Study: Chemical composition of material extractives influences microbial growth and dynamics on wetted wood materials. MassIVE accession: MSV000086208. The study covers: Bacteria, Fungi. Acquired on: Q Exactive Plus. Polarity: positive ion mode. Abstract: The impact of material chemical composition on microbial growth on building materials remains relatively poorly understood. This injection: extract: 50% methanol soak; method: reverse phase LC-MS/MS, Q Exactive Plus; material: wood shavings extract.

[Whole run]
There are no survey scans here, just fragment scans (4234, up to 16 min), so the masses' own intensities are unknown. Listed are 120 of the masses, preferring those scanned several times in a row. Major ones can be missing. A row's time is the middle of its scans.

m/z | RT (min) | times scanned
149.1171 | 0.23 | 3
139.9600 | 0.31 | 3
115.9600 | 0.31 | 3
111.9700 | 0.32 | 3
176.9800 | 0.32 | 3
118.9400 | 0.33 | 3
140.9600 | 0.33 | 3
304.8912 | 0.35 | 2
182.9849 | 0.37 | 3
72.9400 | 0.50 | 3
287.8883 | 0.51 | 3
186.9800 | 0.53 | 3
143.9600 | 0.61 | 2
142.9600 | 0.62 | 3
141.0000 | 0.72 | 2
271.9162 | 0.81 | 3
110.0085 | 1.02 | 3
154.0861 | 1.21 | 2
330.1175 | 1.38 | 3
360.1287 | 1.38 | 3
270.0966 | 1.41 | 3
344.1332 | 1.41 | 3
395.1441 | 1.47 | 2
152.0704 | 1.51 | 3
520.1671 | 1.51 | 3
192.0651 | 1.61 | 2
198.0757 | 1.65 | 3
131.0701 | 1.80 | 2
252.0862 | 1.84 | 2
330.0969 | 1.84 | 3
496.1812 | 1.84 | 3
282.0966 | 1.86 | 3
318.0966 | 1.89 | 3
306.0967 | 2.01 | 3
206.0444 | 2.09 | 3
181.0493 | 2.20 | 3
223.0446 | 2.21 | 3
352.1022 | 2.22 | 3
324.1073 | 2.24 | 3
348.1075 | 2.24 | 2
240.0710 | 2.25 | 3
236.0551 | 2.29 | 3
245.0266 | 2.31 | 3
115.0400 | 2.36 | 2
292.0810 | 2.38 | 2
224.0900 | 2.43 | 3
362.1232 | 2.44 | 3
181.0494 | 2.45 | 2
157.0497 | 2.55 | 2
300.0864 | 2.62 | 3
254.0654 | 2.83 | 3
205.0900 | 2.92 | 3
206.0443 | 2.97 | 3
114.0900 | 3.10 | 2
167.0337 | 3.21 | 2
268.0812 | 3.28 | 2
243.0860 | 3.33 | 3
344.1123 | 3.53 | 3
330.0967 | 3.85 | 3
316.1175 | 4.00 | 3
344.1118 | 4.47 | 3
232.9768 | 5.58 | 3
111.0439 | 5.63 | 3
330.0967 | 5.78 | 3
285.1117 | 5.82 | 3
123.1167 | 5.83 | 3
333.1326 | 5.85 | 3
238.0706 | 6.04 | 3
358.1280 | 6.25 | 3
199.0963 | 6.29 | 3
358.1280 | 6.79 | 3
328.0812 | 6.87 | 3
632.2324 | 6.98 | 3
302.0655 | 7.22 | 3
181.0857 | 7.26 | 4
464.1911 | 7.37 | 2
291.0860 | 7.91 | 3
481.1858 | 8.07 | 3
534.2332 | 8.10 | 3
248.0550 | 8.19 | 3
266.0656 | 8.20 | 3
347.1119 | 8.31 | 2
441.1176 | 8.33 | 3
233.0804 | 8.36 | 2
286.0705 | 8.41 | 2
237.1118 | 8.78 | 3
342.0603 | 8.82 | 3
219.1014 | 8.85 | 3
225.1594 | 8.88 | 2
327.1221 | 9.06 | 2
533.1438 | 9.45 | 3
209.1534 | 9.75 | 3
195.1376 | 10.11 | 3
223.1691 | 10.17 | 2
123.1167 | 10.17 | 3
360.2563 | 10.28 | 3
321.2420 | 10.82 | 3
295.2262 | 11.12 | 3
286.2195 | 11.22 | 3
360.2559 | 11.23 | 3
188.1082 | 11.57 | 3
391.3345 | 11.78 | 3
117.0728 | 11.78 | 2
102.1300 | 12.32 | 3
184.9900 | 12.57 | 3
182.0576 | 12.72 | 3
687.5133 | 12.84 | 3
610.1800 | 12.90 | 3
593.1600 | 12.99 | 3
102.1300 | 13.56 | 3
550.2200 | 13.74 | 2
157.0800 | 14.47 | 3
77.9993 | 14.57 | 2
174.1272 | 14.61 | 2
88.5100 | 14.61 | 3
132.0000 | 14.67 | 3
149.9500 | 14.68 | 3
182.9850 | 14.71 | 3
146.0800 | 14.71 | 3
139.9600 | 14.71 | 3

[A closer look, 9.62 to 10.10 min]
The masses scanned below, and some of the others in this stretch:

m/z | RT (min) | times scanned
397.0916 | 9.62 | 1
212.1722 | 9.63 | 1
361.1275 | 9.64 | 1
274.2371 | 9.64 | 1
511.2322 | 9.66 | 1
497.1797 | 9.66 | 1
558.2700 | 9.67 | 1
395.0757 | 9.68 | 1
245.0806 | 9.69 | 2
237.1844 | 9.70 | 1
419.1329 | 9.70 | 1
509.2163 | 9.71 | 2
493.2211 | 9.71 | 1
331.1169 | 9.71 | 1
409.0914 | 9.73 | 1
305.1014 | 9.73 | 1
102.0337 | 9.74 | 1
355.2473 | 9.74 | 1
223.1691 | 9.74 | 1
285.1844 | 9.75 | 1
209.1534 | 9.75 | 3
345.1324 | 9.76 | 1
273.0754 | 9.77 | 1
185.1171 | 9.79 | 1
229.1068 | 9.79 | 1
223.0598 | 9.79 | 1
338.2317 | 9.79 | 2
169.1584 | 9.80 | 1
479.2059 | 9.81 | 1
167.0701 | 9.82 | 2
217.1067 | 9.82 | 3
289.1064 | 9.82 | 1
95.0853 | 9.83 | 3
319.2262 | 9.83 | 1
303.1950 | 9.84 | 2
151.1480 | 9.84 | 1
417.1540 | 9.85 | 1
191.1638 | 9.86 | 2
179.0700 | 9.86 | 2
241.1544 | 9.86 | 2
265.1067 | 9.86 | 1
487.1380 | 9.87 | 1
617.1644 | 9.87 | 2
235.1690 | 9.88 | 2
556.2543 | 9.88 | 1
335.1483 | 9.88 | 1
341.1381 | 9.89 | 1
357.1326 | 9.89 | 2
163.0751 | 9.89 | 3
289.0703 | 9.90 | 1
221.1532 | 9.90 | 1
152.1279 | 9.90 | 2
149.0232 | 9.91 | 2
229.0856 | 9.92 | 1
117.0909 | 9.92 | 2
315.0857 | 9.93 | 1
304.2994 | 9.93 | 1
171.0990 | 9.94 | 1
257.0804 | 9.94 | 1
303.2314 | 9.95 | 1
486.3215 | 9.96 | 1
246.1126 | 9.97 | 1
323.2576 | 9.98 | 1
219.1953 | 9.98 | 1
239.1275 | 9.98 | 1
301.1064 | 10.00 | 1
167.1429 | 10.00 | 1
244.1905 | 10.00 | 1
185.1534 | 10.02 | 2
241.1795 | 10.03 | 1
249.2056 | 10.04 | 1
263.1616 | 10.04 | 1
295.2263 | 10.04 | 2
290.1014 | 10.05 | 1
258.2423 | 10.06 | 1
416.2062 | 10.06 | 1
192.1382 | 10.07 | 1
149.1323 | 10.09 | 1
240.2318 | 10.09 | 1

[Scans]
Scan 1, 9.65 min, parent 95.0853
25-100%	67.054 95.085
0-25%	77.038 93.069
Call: The ion is C7H11+. Confidence 0.99.
Assigned peaks: m/z 67.054 C5H7+ (loss of C2H4); m/z 95.085 C7H11+ (precursor)

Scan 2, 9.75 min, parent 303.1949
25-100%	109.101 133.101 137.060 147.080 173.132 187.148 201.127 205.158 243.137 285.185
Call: Likely formula C19H26O3 ([M+H]+, ion C19H27O3+). Confidence 0.85.
Assigned peaks: m/z 109.101 C8H13+; m/z 133.101 C10H13+; m/z 137.060 C8H9O2+; m/z 147.080 C10H11O+; m/z 173.132 C13H17+; m/z 187.148 C14H19+; m/z 201.127 C14H17O+; m/z 205.158 C14H21O+ (loss of C5H6O2); m/z 243.137 C16H19O2+ (loss of C3H8O); m/z 285.185 C19H25O2+ (loss of H2O)

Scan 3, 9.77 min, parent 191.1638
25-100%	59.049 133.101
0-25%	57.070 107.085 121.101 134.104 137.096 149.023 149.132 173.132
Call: Likely formula C10H22O3 ([M+H]+, ion C10H23O3+). Confidence 0.86. Likely class: Organooxygen compounds.
Assigned peaks: m/z 57.070 C4H9+; m/z 59.049 C3H7O+; m/z 107.085 C8H11+; m/z 121.101 C9H13+

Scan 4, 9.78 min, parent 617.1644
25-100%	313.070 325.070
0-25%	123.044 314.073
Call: The ion is C33H29O12+. Confidence 0.95.
Assigned peaks: m/z 123.044 C7H7O2+; m/z 313.070 C17H13O6+; m/z 325.070 C18H13O6+

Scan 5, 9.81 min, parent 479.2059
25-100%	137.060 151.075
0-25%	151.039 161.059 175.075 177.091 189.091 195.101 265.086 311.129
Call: Ion formula probably C28H31O7+. Confidence 0.81.
Assigned peaks: m/z 137.060 C8H9O2+; m/z 151.039 C8H7O3+; m/z 151.075 C9H11O2+; m/z 161.059 C10H9O2+; m/z 175.075 C11H11O2+; m/z 177.091 C11H13O2+; m/z 189.091 C12H13O2+; m/z 195.101 C11H15O3+; m/z 265.086 C17H13O3+; m/z 311.129 C19H19O4+

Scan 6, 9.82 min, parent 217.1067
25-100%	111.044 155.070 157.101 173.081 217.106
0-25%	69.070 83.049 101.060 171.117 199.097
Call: Likely formula C10H16O5 ([M+H]+, ion C10H17O5+). Confidence 0.70.
Assigned peaks: m/z 69.070 C5H9+; m/z 83.049 C5H7O+; m/z 101.060 C5H9O2+; m/z 111.044 C6H7O2+; m/z 155.070 C8H11O3+ (loss of C2H6O2); m/z 173.081 C8H13O4+ (loss of C2H4O); m/z 199.097 C10H15O4+ (loss of H2O); m/z 217.106 C10H17O5+ (precursor)

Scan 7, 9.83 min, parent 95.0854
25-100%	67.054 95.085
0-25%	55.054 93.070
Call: The ion is C7H11+. Confidence 0.99.
Assigned peaks: m/z 55.054 C4H7+ (loss of C3H4); m/z 67.054 C5H7+ (loss of C2H4); m/z 95.085 C7H11+ (precursor)

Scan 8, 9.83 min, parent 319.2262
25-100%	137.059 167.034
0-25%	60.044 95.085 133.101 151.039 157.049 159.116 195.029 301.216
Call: The ion is C20H31O3+. Confidence 0.96.
Assigned peaks: m/z 95.085 C7H11+; m/z 133.101 C10H13+; m/z 137.059 C8H9O2+; m/z 151.039 C8H7O3+; m/z 159.116 C12H15+; m/z 301.216 C20H29O2+ (loss of H2O)

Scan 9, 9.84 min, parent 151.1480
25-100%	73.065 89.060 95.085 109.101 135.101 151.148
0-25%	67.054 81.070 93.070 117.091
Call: The ion is C11H19+.

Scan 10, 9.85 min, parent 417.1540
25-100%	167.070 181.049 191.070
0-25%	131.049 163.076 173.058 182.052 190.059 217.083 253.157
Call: The ion is C22H25O8+. Confidence 1.00. Likely class: Furanoid lignans.
Assigned peaks: m/z 131.049 C9H7O+; m/z 163.076 C10H11O2+; m/z 167.070 C9H11O3+; m/z 173.058 C11H9O2+; m/z 181.049 C9H9O4+; m/z 191.070 C11H11O3+; m/z 253.157 C18H21O+

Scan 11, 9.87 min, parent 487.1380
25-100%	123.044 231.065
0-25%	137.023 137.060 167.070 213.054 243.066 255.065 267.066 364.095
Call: Likely formula C28H22O8 ([M+H]+, ion C28H23O8+). Confidence 0.80.
Structure candidates for C28H22O8 [M+H]+, most likely first: Oc1cc(O)cc(C2c3c(O)cc(O)cc3C3C(c4ccc(O)cc4O)Oc4cc(O)ccc4C23)c1 0.26; Oc1cc(O)c2c(c1)C1C(c3ccc(O)c(O)c3)c3c(O)cc(O)cc3C1C2c1ccc(O)c(O)c1 0.16; scirpusin B, Oc1cc(O)cc(C2c3c(C=Cc4ccc(O)c(O)c4)cc(O)cc3OC2c2ccc(O)c(O)c2)c1 0.11; Oc1ccc(C2Oc3cc(O)cc(O)c3C3C(c4cc(O)cc(O)c4)c4c(O)cc(O)cc4C23)cc1 0.04; other 0.43
Assigned peaks: m/z 123.044 C7H7O2+; m/z 137.023 C7H5O3+; m/z 137.060 C8H9O2+; m/z 167.070 C9H11O3+; m/z 213.054 C13H9O3+; m/z 231.065 C13H11O4+; m/z 243.066 C14H11O4+; m/z 255.065 C15H11O4+; m/z 267.066 C16H11O4+

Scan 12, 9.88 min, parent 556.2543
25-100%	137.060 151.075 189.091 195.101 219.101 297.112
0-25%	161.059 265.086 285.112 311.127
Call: Tentatively COc1cc(C2Oc3c(OC)cc(C4Oc5c(OC)cc(CCCO)cc5C4CO)cc3C2CO)ccc1O or a related isomer (C30H34O9, [M+NH4]+). Confidence 0.50.
Structure candidates for C30H34O9 [M+NH4]+, most likely first: COc1cc(C2Oc3c(OC)cc(C4Oc5c(OC)cc(CCCO)cc5C4CO)cc3C2CO)ccc1O 0.29; other 0.71
Assigned peaks: m/z 137.060 C8H9O2+; m/z 151.075 C9H11O2+; m/z 161.059 C10H9O2+; m/z 189.091 C12H13O2+; m/z 195.101 C11H15O3+; m/z 219.101 C13H15O3+; m/z 265.086 C17H13O3+; m/z 285.112 C17H17O4+; m/z 297.112 C18H17O4+; m/z 311.127 C19H19O4+

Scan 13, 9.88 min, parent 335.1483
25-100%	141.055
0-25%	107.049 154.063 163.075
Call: Ion formula probably C18H23O6+. Confidence 0.73.
Assigned peaks: m/z 107.049 C7H7O+; m/z 141.055 C7H9O3+; m/z 154.063 C8H10O3+•; m/z 163.075 C10H11O2+

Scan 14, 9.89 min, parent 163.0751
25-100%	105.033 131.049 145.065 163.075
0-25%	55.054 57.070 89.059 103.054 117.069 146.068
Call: The ion is C10H11O2+. Possibly formed in the source. Confidence 1.00.
Assigned peaks: m/z 55.054 C4H7+; m/z 103.054 C8H7+ (loss of C2H4O2); m/z 105.033 C7H5O+ (loss of C3H6O); m/z 117.069 C9H9+ (loss of CH2O2); m/z 131.049 C9H7O+ (loss of CH4O); m/z 145.065 C10H9O+ (loss of H2O); m/z 163.075 C10H11O2+ (precursor)

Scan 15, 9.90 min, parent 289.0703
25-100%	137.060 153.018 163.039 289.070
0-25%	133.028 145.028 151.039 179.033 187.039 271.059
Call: C15H12O6, seen as [M+H]+. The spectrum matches Eriodictyol, c1cc(C2CC(=O)c3c(O)cc(O)cc3O2)cc(O)c1O (MSI level 2). The spectrum does not separate it from 3-(3,4-Dihydroxyphenyl)-1-(2,4,6-trihydroxyphenyl)prop-2-en-1-one (O=C(C=Cc1ccc(O)c(O)c1)c1c(O)cc(O)cc1O). Class: Phenylpropanoids and polyketides > Flavonoids.
Assigned peaks: m/z 133.028 C8H5O2+; m/z 137.060 C8H9O2+; m/z 145.028 C9H5O2+; m/z 151.039 C8H7O3+; m/z 153.018 C7H5O4+; m/z 163.039 C9H7O3+; m/z 179.033 C9H7O4+; m/z 187.039 C11H7O3+; m/z 271.059 C15H11O5+ (loss of H2O); m/z 289.070 C15H13O6+ (precursor)

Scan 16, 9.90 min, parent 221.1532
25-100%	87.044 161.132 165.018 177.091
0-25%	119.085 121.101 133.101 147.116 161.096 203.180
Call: The ion is C14H21O2+. Confidence 1.00.
Assigned peaks: m/z 87.044 C4H7O2+; m/z 119.085 C9H11+; m/z 121.101 C9H13+; m/z 133.101 C10H13+ (loss of C4H8O2); m/z 147.116 C11H15+ (loss of C3H6O2); m/z 161.096 C11H13O+ (loss of C3H8O); m/z 161.132 C12H17+ (loss of C2H4O2); m/z 177.091 C11H13O2+ (loss of C3H8)

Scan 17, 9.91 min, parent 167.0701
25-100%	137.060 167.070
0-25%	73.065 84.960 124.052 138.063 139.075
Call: The ion is C9H11O3+. Confidence 1.00.
Assigned peaks: m/z 137.060 C8H9O2+ (loss of CH2O); m/z 139.075 C8H11O2+ (loss of CO); m/z 167.070 C9H11O3+ (precursor)

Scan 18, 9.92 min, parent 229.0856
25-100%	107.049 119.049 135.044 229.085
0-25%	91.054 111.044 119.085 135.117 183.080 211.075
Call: Tentatively O=C1C=C(C=Cc2ccc(O)cc2)C=C(O)C1 or a related isomer (C14H12O3, [M+H]+). Confidence 0.52. Likely class: Stilbenes.
Structure candidates for C14H12O3 [M+H]+, most likely first: O=C1C=C(C=Cc2ccc(O)cc2)C=C(O)C1 0.43; other 0.57
Assigned peaks: m/z 91.054 C7H7+; m/z 107.049 C7H7O+; m/z 111.044 C6H7O2+; m/z 119.049 C8H7O+; m/z 135.044 C8H7O2+ (loss of C6H6O); m/z 183.080 C13H11O+ (loss of CH2O2); m/z 211.075 C14H11O2+ (loss of H2O); m/z 229.085 C14H13O3+ (precursor)

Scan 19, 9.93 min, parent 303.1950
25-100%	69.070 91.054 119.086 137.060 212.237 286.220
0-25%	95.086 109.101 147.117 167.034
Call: The ion is C19H27O3+. Confidence 1.00.
Assigned peaks: m/z 69.070 C5H9+; m/z 91.054 C7H7+; m/z 95.086 C7H11+; m/z 109.101 C8H13+; m/z 119.086 C9H11+; m/z 137.060 C8H9O2+; m/z 147.117 C11H15+

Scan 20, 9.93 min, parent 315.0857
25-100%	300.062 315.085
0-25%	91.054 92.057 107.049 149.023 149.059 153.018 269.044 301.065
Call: Likely formula C17H14O6 ([M+H]+, ion C17H15O6+). Confidence 0.93.
Assigned peaks: m/z 91.054 C7H7+; m/z 107.049 C7H7O+; m/z 149.023 C8H5O3+; m/z 149.059 C9H9O2+; m/z 153.018 C7H5O4+; m/z 269.044 C15H9O5+ (loss of C2H6O); m/z 300.062 C16H12O6+•; m/z 315.085 C17H15O6+ (precursor)

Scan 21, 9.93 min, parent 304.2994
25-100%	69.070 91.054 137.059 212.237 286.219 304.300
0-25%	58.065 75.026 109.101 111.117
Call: [M]+ of C21H38N: Benzododecinium, CCCCCCCCCCCC[N+](C)(C)Cc1ccccc1, or an isomer much like it. Confidence 0.93. Likely class: Benzene and substituted derivatives.
Structure candidates for C21H38N [M]+, most likely first: Benzododecinium, CCCCCCCCCCCC[N+](C)(C)Cc1ccccc1 0.48; other 0.52
Assigned peaks: m/z 58.065 C3H8N+; m/z 69.070 C5H9+; m/z 91.054 C7H7+; m/z 109.101 C8H13+; m/z 111.117 C8H15+; m/z 212.237 C14H30N+ (loss of C7H8); m/z 304.300 C21H38N+ (precursor)

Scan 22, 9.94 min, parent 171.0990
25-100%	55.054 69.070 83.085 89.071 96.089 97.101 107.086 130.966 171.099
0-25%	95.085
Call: Likely formula C7H16O3 ([M+Na]+, ion C7H16NaO3+). Confidence 0.83. Likely class: Organooxygen compounds. Another ion of the same compound would help confirm this.
Assigned peaks: m/z 55.054 C4H7+; m/z 69.070 C5H9+; m/z 83.085 C6H11+; m/z 95.085 C7H11+; m/z 97.101 C7H13+; m/z 171.099 C7H16NaO3+ (precursor)

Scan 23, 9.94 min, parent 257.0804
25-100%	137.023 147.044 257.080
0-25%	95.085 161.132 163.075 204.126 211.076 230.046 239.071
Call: Tentatively isoliquiritigenin, O=C(C=Cc1ccc(O)cc1)c1ccc(O)cc1O or a related isomer (C15H12O4, [M+H]+). Confidence 0.63.
Structure candidates for C15H12O4 [M+H]+, most likely first: isoliquiritigenin, O=C(C=Cc1ccc(O)cc1)c1ccc(O)cc1O 0.18; O=C1C(=C2C=CC(O)=CC2)COc2cc(O)ccc21 0.09; Liquiritigenin, O=C1CC(c2ccc(O)cc2)Oc2cc(O)ccc21 0.08; other 0.65
Assigned peaks: m/z 137.023 C7H5O3+; m/z 147.044 C9H7O2+; m/z 211.076 C14H11O2+ (loss of CH2O2); m/z 239.071 C15H11O3+ (loss of H2O); m/z 257.080 C15H13O4+ (precursor)

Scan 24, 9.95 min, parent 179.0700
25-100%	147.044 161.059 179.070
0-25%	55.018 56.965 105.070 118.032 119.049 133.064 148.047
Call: Formula C10H10O3, ion [M+H]+. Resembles Coniferyl aldehyde (COc1cc(C=CC=O)ccc1O) but not peak for peak; possibly an isomer. Compound class: Phenols.
Assigned peaks: m/z 55.018 C3H3O+; m/z 105.070 C8H9+ (loss of C2H2O3); m/z 119.049 C8H7O+ (loss of C2H4O2); m/z 133.064 C9H9O+ (loss of CH2O2); m/z 147.044 C9H7O2+ (loss of CH4O); m/z 161.059 C10H9O2+ (loss of H2O); m/z 179.070 C10H11O3+ (precursor)

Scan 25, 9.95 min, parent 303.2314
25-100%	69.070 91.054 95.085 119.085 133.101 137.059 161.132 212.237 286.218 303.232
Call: The ion is C20H31O2+. Confidence 1.00.
Assigned peaks: m/z 69.070 C5H9+; m/z 91.054 C7H7+; m/z 95.085 C7H11+; m/z 119.085 C9H11+; m/z 133.101 C10H13+; m/z 137.059 C8H9O2+; m/z 161.132 C12H17+; m/z 303.232 C20H31O2+ (precursor)

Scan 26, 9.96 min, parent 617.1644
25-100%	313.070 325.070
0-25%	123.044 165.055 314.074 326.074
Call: The ion is C33H29O12+. Confidence 0.95.
Assigned peaks: m/z 123.044 C7H7O2+; m/z 165.055 C9H9O3+; m/z 313.070 C17H13O6+; m/z 325.070 C18H13O6+

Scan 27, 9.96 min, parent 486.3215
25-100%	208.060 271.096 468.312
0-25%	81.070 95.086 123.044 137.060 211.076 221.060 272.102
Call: Ion formula probably C29H44NO5+. Confidence 0.80.
Assigned peaks: m/z 81.070 C6H9+; m/z 95.086 C7H11+; m/z 123.044 C7H7O2+; m/z 137.060 C8H9O2+; m/z 208.060 C10H10NO4+; m/z 211.076 C14H11O2+; m/z 221.060 C15H9O2+; m/z 271.096 C16H15O4+; m/z 468.312 C29H42NO4+ (loss of H2O)

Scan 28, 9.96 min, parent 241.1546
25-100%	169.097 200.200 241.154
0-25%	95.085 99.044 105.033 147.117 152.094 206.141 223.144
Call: Ion formula probably C12H21N2O3+. Confidence 0.65.
Assigned peaks: m/z 95.085 C7H11+; m/z 99.044 C5H7O2+; m/z 105.033 C7H5O+; m/z 147.117 C11H15+ (loss of CH6N2O3); m/z 152.094 C8H12N2O+•; m/z 169.097 C8H13N2O2+ (loss of C4H8O); m/z 206.141 C12H18N2O+•; m/z 223.144 C12H19N2O2+ (loss of H2O); m/z 241.154 C12H21N2O3+ (precursor)

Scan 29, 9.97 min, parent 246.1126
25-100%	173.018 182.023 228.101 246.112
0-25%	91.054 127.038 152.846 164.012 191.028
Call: Ion formula probably C14H16NO3+.

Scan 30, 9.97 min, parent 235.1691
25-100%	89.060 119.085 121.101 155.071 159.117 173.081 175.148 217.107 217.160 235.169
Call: Likely formula C15H22O2 ([M+H]+, ion C15H23O2+). Confidence 0.91.
Assigned peaks: m/z 119.085 C9H11+; m/z 121.101 C9H13+; m/z 159.117 C12H15+ (loss of C3H8O2); m/z 175.148 C13H19+ (loss of C2H4O2); m/z 217.160 C15H21O+ (loss of H2O); m/z 235.169 C15H23O2+ (precursor)

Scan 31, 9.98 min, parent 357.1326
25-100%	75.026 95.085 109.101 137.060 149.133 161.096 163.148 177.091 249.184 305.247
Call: Likely formula C20H20O6 ([M+H]+, ion C20H21O6+). Confidence 0.75.
Structure candidates for C20H20O6 [M+H]+, most likely first: Balanophonin, COc1cc(C2Oc3c(OC)cc(C=CC=O)cc3C2CO)ccc1O 0.21; Acutissimalignan b, COc1cc(C=C2C(=O)OCC2Cc2ccc(O)c(OC)c2)ccc1O 0.04; Conidendrin, COc1cc(C2c3cc(O)c(OC)cc3CC3C(=O)OCC32)ccc1O 0.03; COc1cc2c(cc1O)-c1c(OC)cc(C=CC=O)cc1C(CO)C2O 0.03; other 0.69
Assigned peaks: m/z 95.085 C7H11+; m/z 109.101 C8H13+; m/z 137.060 C8H9O2+; m/z 161.096 C11H13O+; m/z 177.091 C11H13O2+

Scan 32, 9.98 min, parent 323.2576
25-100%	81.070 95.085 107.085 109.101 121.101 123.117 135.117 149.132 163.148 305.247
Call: Likely formula C20H34O3 ([M+H]+, ion C20H35O3+). Confidence 0.78.
Assigned peaks: m/z 81.070 C6H9+; m/z 95.085 C7H11+; m/z 107.085 C8H11+; m/z 109.101 C8H13+; m/z 121.101 C9H13+; m/z 123.117 C9H15+; m/z 135.117 C10H15+; m/z 149.132 C11H17+; m/z 163.148 C12H19+; m/z 305.247 C20H33O2+ (loss of H2O)

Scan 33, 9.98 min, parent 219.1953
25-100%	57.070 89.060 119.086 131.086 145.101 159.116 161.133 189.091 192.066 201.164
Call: Likely formula C12H26O3 ([M+H]+, ion C12H27O3+).

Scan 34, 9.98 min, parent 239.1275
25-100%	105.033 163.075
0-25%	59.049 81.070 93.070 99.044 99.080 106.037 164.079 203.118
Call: Likely formula C13H18O4 ([M+H]+, ion C13H19O4+). Confidence 0.93. Likely class: Benzene and substituted derivatives.
Assigned peaks: m/z 59.049 C3H7O+; m/z 81.070 C6H9+; m/z 93.070 C7H9+; m/z 99.044 C5H7O2+; m/z 99.080 C6H11O+; m/z 105.033 C7H5O+; m/z 163.075 C10H11O2+ (loss of C3H8O2)

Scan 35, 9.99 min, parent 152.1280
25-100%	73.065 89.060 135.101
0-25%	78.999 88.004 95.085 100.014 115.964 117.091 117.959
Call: [M+NH4]+ of C6H14O3; best candidate, uncertain: 2-(2-Ethoxyethoxy)ethanol, CCOCCOCCO. Confidence 0.58.
Structure candidates for C6H14O3 [M+NH4]+, most likely first: 2-(2-Ethoxyethoxy)ethanol, CCOCCOCCO 0.58; other 0.42
Assigned peaks: m/z 73.065 C4H9O+; m/z 89.060 C4H9O2+; m/z 117.091 C6H13O2+ (loss of H2O + NH3); m/z 135.101 C6H15O3+ (loss of NH3)

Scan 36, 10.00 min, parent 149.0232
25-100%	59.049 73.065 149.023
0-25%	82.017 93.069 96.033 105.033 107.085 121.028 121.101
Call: Ion formula probably C8H5O3+. This scan alone may not settle the call. Much of the strong signal is not assigned to this ion.

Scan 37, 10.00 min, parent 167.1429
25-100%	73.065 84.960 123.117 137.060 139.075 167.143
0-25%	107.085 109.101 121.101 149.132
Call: Likely formula C11H18O ([M+H]+, ion C11H19O+).

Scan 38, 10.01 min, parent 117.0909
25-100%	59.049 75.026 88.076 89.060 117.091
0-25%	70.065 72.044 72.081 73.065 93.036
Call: The ion at 59.049 would be the monomer if this is a proton-bound dimer. Neutral losses: C2H4 to 89.060. Small ions: 89.060 C4H9O2+, 88.076 C4H10NO+, 72.081 C4H10N+, 72.044 C3H6NO+, 70.065 C4H8N+, 59.049 C3H7O+. Often a marker: 89.060 (polyethylene glycol unit); isomers are possible.

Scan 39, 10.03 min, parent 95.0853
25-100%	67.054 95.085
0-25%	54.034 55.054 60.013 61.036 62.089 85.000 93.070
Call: The ion is C7H11+. Possibly formed in the source. Confidence 1.00.
Assigned peaks: m/z 55.054 C4H7+ (loss of C3H4); m/z 67.054 C5H7+ (loss of C2H4); m/z 95.085 C7H11+ (precursor)

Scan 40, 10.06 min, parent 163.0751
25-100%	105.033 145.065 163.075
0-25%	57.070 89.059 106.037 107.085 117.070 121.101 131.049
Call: The ion is C10H11O2+. Confidence 1.00.
Assigned peaks: m/z 105.033 C7H5O+ (loss of C3H6O); m/z 107.085 C8H11+ (loss of C2O2); m/z 117.070 C9H9+ (loss of CH2O2); m/z 131.049 C9H7O+ (loss of CH4O); m/z 145.065 C10H9O+ (loss of H2O); m/z 163.075 C10H11O2+ (precursor)

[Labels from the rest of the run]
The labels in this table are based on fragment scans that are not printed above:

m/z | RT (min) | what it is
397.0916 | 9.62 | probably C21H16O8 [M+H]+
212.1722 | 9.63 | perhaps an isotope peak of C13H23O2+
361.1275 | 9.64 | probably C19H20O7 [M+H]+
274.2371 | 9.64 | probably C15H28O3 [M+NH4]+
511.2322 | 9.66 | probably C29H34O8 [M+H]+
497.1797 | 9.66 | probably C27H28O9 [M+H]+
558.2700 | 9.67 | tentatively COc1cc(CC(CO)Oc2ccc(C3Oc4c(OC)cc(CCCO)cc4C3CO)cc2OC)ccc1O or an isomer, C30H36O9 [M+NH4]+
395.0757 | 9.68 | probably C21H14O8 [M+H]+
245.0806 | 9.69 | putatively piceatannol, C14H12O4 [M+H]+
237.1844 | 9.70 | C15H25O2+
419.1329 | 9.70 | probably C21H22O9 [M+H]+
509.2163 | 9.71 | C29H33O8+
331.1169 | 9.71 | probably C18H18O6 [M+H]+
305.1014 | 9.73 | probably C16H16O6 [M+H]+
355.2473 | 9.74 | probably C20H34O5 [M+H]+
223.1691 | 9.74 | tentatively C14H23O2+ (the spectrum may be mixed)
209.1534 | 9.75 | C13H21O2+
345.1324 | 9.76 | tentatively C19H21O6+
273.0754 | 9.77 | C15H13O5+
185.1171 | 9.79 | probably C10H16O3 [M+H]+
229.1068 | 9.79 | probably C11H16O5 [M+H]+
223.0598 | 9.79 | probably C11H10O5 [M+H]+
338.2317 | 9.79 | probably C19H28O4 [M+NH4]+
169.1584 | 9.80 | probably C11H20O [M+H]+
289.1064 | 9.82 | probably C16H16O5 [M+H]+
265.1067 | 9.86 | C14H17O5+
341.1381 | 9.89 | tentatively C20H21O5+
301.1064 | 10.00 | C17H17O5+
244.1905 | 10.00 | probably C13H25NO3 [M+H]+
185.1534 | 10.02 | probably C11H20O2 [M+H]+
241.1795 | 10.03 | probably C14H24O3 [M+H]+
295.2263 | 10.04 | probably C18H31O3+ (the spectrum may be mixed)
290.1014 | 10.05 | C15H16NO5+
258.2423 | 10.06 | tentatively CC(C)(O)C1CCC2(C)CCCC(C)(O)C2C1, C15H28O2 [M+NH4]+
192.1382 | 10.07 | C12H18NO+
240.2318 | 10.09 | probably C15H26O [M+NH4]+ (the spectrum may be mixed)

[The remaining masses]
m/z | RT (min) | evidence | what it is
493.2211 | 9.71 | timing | probably [M+H-H2O]+ of the molecule that gives 511.2322 (C29H34O8)
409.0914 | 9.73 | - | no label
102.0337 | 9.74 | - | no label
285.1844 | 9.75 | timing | probably [M+H-2H2O]+ of the molecule that gives 338.2317 (C19H28O4)
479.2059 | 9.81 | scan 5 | tentatively C28H31O7+
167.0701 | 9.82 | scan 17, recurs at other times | C9H11O3+ (perhaps background, or a peak's tail)
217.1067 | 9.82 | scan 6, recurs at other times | probably C10H16O5 [M+H]+ (perhaps background, or a peak's tail)
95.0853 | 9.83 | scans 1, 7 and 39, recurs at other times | C7H11+ (perhaps background, or a peak's tail)
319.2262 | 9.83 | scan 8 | C20H31O3+
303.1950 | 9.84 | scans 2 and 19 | probably C19H26O3 [M+H]+
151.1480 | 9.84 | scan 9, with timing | probably [M+H-H2O]+ of the molecule that gives 169.1584 (C11H20O)
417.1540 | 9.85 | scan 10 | C22H25O8+
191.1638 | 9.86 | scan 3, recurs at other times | probably C10H22O3 [M+H]+ (perhaps background, or a peak's tail)
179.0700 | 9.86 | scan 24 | tentatively Coniferyl aldehyde or an isomer, C10H10O3 [M+H]+
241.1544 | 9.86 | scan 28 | tentatively C12H21N2O3+
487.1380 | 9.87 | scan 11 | probably C28H22O8 [M+H]+
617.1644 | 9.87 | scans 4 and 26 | C33H29O12+
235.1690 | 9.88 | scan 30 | probably C15H22O2 [M+H]+
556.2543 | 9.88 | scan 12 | tentatively COc1cc(C2Oc3c(OC)cc(C4Oc5c(OC)cc(CCCO)cc5C4CO)cc3C2CO)ccc1O or an isomer, C30H34O9 [M+NH4]+
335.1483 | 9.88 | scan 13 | tentatively C18H23O6+
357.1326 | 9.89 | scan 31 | probably C20H20O6 [M+H]+
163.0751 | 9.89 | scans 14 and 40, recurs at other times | C10H11O2+ (perhaps background, or a peak's tail)
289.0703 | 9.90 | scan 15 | putatively Eriodictyol or an isomer, C15H12O6 [M+H]+
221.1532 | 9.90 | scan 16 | C14H21O2+
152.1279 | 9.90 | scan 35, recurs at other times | tentatively 2-(2-Ethoxyethoxy)ethanol, C6H14O3 [M+NH4]+, usually a lab contaminant (perhaps background, or a peak's tail)
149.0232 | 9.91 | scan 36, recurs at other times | tentatively C8H5O3+ (the spectrum may be mixed) (perhaps background, or a peak's tail)
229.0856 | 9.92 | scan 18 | tentatively O=C1C=C(C=Cc2ccc(O)cc2)C=C(O)C1 or an isomer, C14H12O3 [M+H]+
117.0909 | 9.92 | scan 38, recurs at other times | no label (perhaps background, or a peak's tail)
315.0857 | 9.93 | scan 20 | probably C17H14O6 [M+H]+
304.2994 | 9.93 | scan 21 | Benzododecinium or an isomer, C21H38N [M]+, usually a lab contaminant
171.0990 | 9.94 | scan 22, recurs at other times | probably C7H16O3 [M+Na]+ (perhaps background, or a peak's tail)
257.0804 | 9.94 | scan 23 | tentatively isoliquiritigenin or an isomer, C15H12O4 [M+H]+
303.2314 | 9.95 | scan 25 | C20H31O2+
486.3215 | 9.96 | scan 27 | tentatively C29H44NO5+
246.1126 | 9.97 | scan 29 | tentatively C14H16NO3+
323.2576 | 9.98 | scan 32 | probably C20H34O3 [M+H]+
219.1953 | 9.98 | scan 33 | probably C12H26O3 [M+H]+
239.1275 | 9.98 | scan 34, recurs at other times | probably C13H18O4 [M+H]+ (perhaps background, or a peak's tail)
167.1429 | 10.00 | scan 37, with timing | probably [M+H-H2O]+ of the molecule that gives 185.1534 (C11H20O2)
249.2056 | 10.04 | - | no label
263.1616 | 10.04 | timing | probably [M+Na]+ of the molecule that gives 241.1795 (C14H24O3)
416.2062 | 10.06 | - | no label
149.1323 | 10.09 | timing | probably [M+H-2H2O]+ of the molecule that gives 185.1534 (C11H20O2)

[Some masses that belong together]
- At 9.66 min, 2 masses probably come from one molecule, C29H34O8: 511.2322 [M+H]+ and 493.2211 [M+H-H2O]+.
- At 9.79 min, 2 masses probably come from one molecule, C19H28O4: 338.2317 [M+NH4]+ and 285.1844 [M+H-2H2O]+.
- At 9.80 min, 2 masses probably come from one molecule, C11H20O: 169.1584 [M+H]+ and 151.1480 [M+H-H2O]+.
- At 10.02 min, 3 masses probably come from one molecule, C11H20O2: 185.1534 [M+H]+, 167.1429 [M+H-H2O]+ and 149.1323 [M+H-2H2O]+.
- At 10.03 min, 2 masses probably come from one molecule, C14H24O3: 241.1795 [M+H]+ and 263.1616 [M+Na]+.